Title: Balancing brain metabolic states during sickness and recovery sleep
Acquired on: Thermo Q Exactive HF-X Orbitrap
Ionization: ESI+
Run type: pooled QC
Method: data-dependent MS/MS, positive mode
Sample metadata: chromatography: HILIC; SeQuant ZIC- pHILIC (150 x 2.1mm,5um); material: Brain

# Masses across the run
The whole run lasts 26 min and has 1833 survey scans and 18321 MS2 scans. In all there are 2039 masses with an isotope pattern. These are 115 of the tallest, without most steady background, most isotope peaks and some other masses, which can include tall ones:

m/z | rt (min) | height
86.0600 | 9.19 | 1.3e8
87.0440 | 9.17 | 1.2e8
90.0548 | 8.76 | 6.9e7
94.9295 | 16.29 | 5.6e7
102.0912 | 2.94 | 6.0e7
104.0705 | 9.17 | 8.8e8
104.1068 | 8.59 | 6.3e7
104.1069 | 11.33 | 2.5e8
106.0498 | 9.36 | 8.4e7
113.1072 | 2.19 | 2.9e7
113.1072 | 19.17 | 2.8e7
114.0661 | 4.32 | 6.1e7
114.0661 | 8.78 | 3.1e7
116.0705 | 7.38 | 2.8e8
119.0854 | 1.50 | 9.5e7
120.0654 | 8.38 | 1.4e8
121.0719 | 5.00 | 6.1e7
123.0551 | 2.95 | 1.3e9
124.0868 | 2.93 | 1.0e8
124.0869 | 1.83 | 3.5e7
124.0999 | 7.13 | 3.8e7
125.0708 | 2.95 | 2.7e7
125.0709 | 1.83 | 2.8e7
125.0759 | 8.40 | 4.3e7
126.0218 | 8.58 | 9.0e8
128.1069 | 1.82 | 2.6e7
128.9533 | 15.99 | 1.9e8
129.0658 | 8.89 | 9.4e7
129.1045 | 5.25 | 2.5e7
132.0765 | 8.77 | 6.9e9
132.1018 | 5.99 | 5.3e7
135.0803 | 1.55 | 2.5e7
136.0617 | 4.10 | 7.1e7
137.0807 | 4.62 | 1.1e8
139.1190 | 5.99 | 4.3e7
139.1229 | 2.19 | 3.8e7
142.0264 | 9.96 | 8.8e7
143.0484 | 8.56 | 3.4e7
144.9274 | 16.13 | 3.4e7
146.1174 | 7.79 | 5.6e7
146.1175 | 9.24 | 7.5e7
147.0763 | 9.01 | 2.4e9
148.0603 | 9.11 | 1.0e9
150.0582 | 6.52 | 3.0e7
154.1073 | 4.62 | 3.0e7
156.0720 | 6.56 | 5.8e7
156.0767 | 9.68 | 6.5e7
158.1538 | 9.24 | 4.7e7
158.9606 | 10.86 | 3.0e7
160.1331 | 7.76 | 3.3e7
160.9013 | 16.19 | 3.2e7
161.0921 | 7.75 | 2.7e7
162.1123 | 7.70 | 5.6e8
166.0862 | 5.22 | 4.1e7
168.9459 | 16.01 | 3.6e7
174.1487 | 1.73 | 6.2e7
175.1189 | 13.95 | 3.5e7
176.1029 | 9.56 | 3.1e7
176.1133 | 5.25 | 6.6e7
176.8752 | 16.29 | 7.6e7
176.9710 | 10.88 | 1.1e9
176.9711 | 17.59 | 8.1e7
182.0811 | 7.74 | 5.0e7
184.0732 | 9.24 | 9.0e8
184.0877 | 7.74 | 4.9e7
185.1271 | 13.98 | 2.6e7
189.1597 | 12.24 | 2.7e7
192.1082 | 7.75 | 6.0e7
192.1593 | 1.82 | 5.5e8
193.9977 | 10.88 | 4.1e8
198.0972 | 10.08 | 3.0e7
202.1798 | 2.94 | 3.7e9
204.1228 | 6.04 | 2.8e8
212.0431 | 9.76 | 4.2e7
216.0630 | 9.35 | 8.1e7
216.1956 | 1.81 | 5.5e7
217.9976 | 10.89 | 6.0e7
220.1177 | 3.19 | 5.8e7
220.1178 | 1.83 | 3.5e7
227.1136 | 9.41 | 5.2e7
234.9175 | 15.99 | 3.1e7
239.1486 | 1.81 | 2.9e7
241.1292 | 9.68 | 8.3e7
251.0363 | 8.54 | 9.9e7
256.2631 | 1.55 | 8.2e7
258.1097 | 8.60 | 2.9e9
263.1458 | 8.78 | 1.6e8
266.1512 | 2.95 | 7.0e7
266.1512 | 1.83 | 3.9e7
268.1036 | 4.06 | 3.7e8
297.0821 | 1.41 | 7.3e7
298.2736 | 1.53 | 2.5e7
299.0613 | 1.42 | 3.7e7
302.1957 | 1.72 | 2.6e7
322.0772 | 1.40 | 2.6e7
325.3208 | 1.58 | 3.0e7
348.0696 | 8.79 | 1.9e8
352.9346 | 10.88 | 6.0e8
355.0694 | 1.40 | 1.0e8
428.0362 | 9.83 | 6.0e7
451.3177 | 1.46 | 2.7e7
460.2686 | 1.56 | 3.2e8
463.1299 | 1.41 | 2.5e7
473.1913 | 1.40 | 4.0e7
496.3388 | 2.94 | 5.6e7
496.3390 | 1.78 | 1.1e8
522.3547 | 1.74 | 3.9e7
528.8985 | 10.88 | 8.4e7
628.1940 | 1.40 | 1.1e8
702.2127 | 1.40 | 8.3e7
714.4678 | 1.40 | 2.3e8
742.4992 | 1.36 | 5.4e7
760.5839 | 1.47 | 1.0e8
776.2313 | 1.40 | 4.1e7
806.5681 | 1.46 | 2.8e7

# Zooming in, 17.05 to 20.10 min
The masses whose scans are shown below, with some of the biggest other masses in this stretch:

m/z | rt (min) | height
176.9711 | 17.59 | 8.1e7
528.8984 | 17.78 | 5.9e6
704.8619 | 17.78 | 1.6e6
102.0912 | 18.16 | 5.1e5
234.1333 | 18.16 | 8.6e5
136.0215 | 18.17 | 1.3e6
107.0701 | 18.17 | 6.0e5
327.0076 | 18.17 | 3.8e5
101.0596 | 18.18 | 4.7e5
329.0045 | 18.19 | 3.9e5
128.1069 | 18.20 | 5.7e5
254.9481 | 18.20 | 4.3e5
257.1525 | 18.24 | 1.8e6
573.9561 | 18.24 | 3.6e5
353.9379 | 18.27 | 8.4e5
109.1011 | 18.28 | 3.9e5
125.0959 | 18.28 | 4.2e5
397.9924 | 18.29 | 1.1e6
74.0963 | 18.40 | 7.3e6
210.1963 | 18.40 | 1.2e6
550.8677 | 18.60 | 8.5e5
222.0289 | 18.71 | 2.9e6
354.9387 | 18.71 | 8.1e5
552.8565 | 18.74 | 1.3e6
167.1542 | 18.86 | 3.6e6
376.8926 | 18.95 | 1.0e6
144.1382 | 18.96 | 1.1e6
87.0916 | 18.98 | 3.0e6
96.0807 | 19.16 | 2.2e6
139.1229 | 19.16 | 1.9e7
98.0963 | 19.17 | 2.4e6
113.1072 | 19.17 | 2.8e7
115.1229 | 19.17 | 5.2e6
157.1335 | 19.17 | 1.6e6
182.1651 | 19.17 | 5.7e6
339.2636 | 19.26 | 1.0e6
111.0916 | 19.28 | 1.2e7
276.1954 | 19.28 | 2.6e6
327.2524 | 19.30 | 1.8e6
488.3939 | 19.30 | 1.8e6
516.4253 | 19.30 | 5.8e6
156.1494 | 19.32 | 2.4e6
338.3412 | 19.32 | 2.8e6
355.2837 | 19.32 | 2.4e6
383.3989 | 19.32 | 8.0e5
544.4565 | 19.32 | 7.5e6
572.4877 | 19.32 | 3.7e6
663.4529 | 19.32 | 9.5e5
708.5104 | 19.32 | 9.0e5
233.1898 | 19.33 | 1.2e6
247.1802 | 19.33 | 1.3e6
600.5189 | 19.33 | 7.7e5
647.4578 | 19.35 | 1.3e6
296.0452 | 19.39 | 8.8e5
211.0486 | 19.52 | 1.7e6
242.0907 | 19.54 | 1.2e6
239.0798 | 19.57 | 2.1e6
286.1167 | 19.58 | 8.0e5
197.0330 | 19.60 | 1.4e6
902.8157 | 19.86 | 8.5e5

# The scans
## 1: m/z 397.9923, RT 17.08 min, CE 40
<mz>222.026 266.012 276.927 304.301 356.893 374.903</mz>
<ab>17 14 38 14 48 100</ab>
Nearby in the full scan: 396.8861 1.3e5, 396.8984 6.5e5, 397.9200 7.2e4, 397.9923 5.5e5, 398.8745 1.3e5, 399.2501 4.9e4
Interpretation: Likely inorganic or metal-containing ion.

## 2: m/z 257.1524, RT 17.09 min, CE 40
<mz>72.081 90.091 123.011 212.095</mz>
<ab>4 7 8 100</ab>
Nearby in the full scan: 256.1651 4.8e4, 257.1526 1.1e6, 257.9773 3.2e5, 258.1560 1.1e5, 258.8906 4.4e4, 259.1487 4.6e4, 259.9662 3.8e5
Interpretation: Precursor loses C2H7N to 212.095. Low-mass fragments fit 90.091 C4H12NO+. Formula: undetermined. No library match.

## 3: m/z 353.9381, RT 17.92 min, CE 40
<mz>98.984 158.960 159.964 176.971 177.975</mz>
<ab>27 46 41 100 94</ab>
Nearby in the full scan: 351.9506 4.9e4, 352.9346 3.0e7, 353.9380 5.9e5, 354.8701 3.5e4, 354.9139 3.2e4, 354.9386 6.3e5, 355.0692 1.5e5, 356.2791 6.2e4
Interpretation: Likely inorganic or metal-containing ion.

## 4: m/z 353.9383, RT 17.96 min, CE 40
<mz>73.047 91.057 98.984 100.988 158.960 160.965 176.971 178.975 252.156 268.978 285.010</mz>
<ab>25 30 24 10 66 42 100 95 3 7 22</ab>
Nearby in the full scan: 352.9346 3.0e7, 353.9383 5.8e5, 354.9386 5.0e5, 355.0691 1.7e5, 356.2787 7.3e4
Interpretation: Likely inorganic or metal-containing ion.

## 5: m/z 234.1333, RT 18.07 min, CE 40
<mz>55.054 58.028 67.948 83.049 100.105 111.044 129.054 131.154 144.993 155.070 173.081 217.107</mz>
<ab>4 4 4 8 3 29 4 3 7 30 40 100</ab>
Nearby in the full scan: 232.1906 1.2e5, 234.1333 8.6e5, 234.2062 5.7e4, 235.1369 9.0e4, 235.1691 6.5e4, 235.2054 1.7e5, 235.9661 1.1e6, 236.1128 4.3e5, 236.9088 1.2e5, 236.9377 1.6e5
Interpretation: Ion formula C10H20NO5+; adduct and structure open.
Assigned peaks:
- 55.054 C4H7+
- 83.049 C5H7O+
- 111.044 C6H7O2+
- 155.070 C8H11O3+
- 173.081 C8H13O4+ loss of C2H7NO
- 217.107 C10H17O5+ loss of NH3

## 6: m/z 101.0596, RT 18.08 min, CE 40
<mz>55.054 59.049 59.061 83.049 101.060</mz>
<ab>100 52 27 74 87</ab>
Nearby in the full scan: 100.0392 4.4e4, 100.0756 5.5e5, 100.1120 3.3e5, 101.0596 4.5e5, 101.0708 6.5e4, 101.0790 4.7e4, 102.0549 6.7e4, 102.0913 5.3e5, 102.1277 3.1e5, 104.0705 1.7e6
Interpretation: C5H9O2+; most likely C5H8O2 as [M+H]+. No structure assigned. Likely class: Lactones.
Assigned peaks:
- 55.054 C4H7+ loss of CH2O2
- 59.049 C3H7O+ loss of C2H2O
- 83.049 C5H7O+ loss of H2O
- 101.060 C5H9O2+ precursor
Chance of each structure for C5H8O2 [M+H]+:
- Gamma-Valerolactone, CC1CCC(=O)O1 (0.27)
- 4-ethyloxetan-2-one, CCC1CC(=O)O1 (0.04)
- 5-valerolactone, O=C1CCCCO1 (0.04)
- pent-2-enoic acid, CCC=CC(=O)O (0.04)
- other (0.61)

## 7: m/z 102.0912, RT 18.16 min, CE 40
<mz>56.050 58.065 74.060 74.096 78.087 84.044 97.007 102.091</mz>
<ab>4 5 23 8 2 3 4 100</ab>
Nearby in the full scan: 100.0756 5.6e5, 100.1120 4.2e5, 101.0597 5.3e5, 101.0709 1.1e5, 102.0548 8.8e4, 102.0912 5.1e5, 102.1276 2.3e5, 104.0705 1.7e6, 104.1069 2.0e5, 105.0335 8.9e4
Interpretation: Ion formula C5H12NO+; adduct and structure open.
Assigned peaks:
- 56.050 C3H6N+ loss of C2H6O
- 58.065 C3H8N+ loss of C2H4O
- 74.060 C3H8NO+ loss of C2H4
- 74.096 C4H12N+ loss of CO
- 102.091 C5H12NO+ precursor

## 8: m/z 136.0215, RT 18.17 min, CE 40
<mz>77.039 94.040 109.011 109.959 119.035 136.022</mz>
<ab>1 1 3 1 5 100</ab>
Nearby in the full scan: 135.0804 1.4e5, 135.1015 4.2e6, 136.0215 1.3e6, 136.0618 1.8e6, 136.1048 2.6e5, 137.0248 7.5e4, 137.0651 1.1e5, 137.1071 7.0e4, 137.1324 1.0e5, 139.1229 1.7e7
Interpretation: Ion formula C7H6NS+; adduct and structure open. The spectrum may be mixed.

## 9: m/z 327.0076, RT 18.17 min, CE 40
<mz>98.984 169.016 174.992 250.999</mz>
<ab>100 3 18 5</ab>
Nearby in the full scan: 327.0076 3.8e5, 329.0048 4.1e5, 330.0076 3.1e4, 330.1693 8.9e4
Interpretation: Ion formula probably C9H19Cl3O4P+. Likely class: Organic phosphoric acids and derivatives.

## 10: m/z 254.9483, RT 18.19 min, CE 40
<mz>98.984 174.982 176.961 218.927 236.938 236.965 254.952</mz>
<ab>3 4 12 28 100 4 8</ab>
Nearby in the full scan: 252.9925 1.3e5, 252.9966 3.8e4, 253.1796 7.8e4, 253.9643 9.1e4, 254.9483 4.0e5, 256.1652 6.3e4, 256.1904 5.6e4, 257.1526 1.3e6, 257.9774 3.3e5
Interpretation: Likely inorganic or metal-containing ion.

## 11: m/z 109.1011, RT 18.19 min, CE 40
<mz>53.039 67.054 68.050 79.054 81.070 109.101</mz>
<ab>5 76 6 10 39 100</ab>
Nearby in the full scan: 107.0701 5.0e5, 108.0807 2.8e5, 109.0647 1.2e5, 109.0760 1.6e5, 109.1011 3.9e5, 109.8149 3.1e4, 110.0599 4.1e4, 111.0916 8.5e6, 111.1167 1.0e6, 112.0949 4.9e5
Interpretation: Ion formula C8H13+; adduct and structure open.
Assigned peaks:
- 53.039 C4H5+ loss of C4H8
- 67.054 C5H7+ loss of C3H6
- 79.054 C6H7+ loss of C2H6
- 81.070 C6H9+ loss of C2H4
- 109.101 C8H13+ precursor

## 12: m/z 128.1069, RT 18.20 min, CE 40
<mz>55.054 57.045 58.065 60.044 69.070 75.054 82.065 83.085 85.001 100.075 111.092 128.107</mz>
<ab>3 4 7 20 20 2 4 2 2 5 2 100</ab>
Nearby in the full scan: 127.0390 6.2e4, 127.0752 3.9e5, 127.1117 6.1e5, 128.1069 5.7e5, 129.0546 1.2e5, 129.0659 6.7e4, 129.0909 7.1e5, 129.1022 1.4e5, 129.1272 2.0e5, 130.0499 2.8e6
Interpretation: Ion formula C7H14NO+; adduct and structure open.
Assigned peaks:
- 55.054 C4H7+ loss of C3H7NO
- 58.065 C3H8N+ loss of C4H6O
- 60.044 C2H6NO+ loss of C5H8
- 69.070 C5H9+ loss of C2H5NO
- 82.065 C5H8N+ loss of C2H6O
- 83.085 C6H11+ loss of CH3NO
- 100.075 C5H10NO+ loss of C2H4
- 128.107 C7H14NO+ precursor
Chance of each structure for C7H13NO [M+H]+:
- N-cyclopentylacetamide, CC(=O)NC1CCCC1 (0.17)
- 2,4,4-trimethyl-5,6-dihydro-1,3-oxazine, CC1=NC(C)(C)CCO1 (0.04)
- other (0.79)

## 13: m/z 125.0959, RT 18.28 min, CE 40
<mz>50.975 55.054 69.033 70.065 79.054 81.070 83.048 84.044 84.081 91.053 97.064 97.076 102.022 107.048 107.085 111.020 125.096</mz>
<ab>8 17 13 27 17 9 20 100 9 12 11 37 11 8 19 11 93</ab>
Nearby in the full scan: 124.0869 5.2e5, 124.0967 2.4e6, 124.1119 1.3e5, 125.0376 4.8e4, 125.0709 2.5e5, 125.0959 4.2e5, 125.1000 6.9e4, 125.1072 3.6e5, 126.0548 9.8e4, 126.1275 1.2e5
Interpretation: Low-mass fragments fit 107.085 C8H11+, 97.076 C5H9N2+, 97.064 C6H9O+, 84.081 C5H10N+, 81.070 C6H9+, 79.054 C6H7+, 70.065 C4H8N+, 69.033 C4H5O+, 55.054 C4H7+. Formula: undetermined. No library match. The spectrum may be mixed.

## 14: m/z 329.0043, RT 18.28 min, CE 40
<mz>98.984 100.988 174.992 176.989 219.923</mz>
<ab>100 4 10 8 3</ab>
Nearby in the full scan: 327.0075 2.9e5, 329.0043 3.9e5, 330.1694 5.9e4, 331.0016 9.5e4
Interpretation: Ion formula probably C9H19Cl3O4P+. What was isolated is the M+2 isotope of that ion.

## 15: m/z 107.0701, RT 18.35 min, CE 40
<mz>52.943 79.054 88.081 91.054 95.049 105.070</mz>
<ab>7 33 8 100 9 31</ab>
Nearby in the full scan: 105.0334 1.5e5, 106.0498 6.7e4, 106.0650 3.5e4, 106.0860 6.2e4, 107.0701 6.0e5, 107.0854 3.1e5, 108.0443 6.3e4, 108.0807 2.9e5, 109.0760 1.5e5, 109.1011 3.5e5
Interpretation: Ion formula C4H11O3+; adduct and structure open. A better scan would help confirm this. Some main peaks are unassigned, so the spectrum may be mixed.

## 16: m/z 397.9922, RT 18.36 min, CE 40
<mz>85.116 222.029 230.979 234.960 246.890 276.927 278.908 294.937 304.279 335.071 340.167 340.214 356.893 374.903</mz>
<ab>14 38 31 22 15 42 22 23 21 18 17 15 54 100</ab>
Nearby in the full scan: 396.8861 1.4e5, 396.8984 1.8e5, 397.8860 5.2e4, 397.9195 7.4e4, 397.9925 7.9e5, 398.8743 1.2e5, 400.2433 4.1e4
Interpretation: Likely inorganic or metal-containing ion.

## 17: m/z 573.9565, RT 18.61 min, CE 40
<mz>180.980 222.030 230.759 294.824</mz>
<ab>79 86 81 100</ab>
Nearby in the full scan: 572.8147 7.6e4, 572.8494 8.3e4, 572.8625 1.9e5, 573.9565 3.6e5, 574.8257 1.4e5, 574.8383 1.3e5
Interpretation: Likely inorganic or metal-containing ion.

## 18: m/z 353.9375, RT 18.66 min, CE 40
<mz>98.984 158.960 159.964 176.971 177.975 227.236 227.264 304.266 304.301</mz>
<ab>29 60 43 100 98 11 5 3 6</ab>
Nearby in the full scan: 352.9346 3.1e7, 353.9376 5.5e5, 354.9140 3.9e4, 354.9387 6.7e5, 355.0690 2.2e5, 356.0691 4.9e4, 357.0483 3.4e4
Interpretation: Likely inorganic or metal-containing ion.

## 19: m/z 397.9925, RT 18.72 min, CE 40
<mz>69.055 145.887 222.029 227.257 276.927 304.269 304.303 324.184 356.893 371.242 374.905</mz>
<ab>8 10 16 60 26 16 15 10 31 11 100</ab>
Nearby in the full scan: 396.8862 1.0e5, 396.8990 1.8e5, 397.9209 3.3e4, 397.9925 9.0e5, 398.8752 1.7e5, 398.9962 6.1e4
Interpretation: Likely inorganic or metal-containing ion. A better scan would help confirm this.

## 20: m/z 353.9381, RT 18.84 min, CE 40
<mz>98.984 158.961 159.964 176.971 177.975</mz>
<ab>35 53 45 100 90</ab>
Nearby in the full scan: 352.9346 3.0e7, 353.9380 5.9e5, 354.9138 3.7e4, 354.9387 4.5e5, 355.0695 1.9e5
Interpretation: Likely inorganic or metal-containing ion.

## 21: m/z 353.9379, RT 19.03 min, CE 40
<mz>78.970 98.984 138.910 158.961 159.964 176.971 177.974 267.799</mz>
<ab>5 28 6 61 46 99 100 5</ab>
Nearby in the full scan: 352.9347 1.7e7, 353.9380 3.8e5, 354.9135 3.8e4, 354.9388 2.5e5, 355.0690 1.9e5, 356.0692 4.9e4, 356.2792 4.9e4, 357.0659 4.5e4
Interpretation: Likely inorganic or metal-containing ion.

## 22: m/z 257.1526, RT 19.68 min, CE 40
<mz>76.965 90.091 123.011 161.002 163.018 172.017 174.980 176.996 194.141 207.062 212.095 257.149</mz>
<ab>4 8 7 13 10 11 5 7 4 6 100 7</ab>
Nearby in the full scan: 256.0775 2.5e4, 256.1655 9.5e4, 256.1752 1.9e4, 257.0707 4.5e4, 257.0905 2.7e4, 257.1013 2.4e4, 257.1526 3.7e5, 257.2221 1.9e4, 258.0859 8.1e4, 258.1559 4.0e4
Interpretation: Precursor loses C2H7N to 212.095. Low-mass fragments fit 90.091 C4H12NO+. Formula: undetermined. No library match.

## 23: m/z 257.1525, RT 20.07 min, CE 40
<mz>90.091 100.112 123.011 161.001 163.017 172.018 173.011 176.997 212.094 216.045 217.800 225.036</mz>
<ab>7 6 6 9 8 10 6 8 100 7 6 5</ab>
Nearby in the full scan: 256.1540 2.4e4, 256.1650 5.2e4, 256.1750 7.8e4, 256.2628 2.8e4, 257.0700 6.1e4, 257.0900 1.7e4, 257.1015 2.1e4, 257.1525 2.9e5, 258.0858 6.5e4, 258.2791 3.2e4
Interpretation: Precursor loses C2H7N to 212.094. Low-mass fragments fit 100.112 C6H14N+, 90.091 C4H12NO+. Formula: undetermined. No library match.

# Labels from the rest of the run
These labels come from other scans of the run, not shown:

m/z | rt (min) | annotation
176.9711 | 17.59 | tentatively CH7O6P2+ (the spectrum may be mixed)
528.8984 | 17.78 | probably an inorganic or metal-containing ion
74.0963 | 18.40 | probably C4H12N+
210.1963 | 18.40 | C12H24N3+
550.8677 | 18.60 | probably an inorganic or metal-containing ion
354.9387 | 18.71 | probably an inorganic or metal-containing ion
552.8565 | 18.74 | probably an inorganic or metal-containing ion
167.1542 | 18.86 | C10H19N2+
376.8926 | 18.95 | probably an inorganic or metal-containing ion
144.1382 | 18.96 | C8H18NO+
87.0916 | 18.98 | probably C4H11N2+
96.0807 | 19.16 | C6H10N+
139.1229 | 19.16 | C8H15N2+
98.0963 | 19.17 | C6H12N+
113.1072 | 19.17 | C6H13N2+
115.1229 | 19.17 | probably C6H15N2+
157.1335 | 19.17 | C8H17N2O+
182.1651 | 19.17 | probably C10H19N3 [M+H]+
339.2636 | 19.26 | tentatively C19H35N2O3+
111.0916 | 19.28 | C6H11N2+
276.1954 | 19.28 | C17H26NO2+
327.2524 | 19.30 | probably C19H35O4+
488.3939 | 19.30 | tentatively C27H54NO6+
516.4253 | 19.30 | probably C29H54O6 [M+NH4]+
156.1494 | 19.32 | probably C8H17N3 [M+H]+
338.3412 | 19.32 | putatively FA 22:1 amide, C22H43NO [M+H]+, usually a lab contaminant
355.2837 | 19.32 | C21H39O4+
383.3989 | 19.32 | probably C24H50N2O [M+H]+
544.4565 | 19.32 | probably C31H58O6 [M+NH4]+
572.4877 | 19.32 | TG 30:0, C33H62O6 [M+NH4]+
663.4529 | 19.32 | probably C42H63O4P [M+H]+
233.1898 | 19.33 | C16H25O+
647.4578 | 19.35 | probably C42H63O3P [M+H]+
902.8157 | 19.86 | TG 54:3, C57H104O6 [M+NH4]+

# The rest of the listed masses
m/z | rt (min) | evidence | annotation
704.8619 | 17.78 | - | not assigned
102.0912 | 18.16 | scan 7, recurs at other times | C5H12NO+ (perhaps background, or a peak's tail)
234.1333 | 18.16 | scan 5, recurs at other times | C10H20NO5+ (perhaps background, or a peak's tail)
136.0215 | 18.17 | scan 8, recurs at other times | probably C7H6NS+ (the spectrum may be mixed) (perhaps background, or a peak's tail)
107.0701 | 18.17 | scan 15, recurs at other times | probably C4H11O3+ (the spectrum may be mixed) (perhaps background, or a peak's tail)
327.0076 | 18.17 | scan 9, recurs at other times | tentatively C9H19Cl3O4P+ (perhaps background, or a peak's tail)
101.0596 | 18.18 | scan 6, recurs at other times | probably C5H8O2 [M+H]+ (perhaps background, or a peak's tail)
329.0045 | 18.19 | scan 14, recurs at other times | perhaps an isotope peak of C9H19Cl3O4P+ (perhaps background, or a peak's tail)
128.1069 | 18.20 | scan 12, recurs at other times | C7H14NO+ (perhaps background, or a peak's tail)
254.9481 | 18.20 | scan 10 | probably an inorganic or metal-containing ion
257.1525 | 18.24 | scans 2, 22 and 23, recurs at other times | not assigned (perhaps background, or a peak's tail)
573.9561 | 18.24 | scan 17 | probably an inorganic or metal-containing ion
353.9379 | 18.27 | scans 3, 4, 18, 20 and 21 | probably an inorganic or metal-containing ion
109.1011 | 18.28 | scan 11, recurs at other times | C8H13+ (perhaps background, or a peak's tail)
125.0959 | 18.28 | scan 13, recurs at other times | not assigned (perhaps background, or a peak's tail)
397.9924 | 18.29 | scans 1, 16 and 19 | probably an inorganic or metal-containing ion
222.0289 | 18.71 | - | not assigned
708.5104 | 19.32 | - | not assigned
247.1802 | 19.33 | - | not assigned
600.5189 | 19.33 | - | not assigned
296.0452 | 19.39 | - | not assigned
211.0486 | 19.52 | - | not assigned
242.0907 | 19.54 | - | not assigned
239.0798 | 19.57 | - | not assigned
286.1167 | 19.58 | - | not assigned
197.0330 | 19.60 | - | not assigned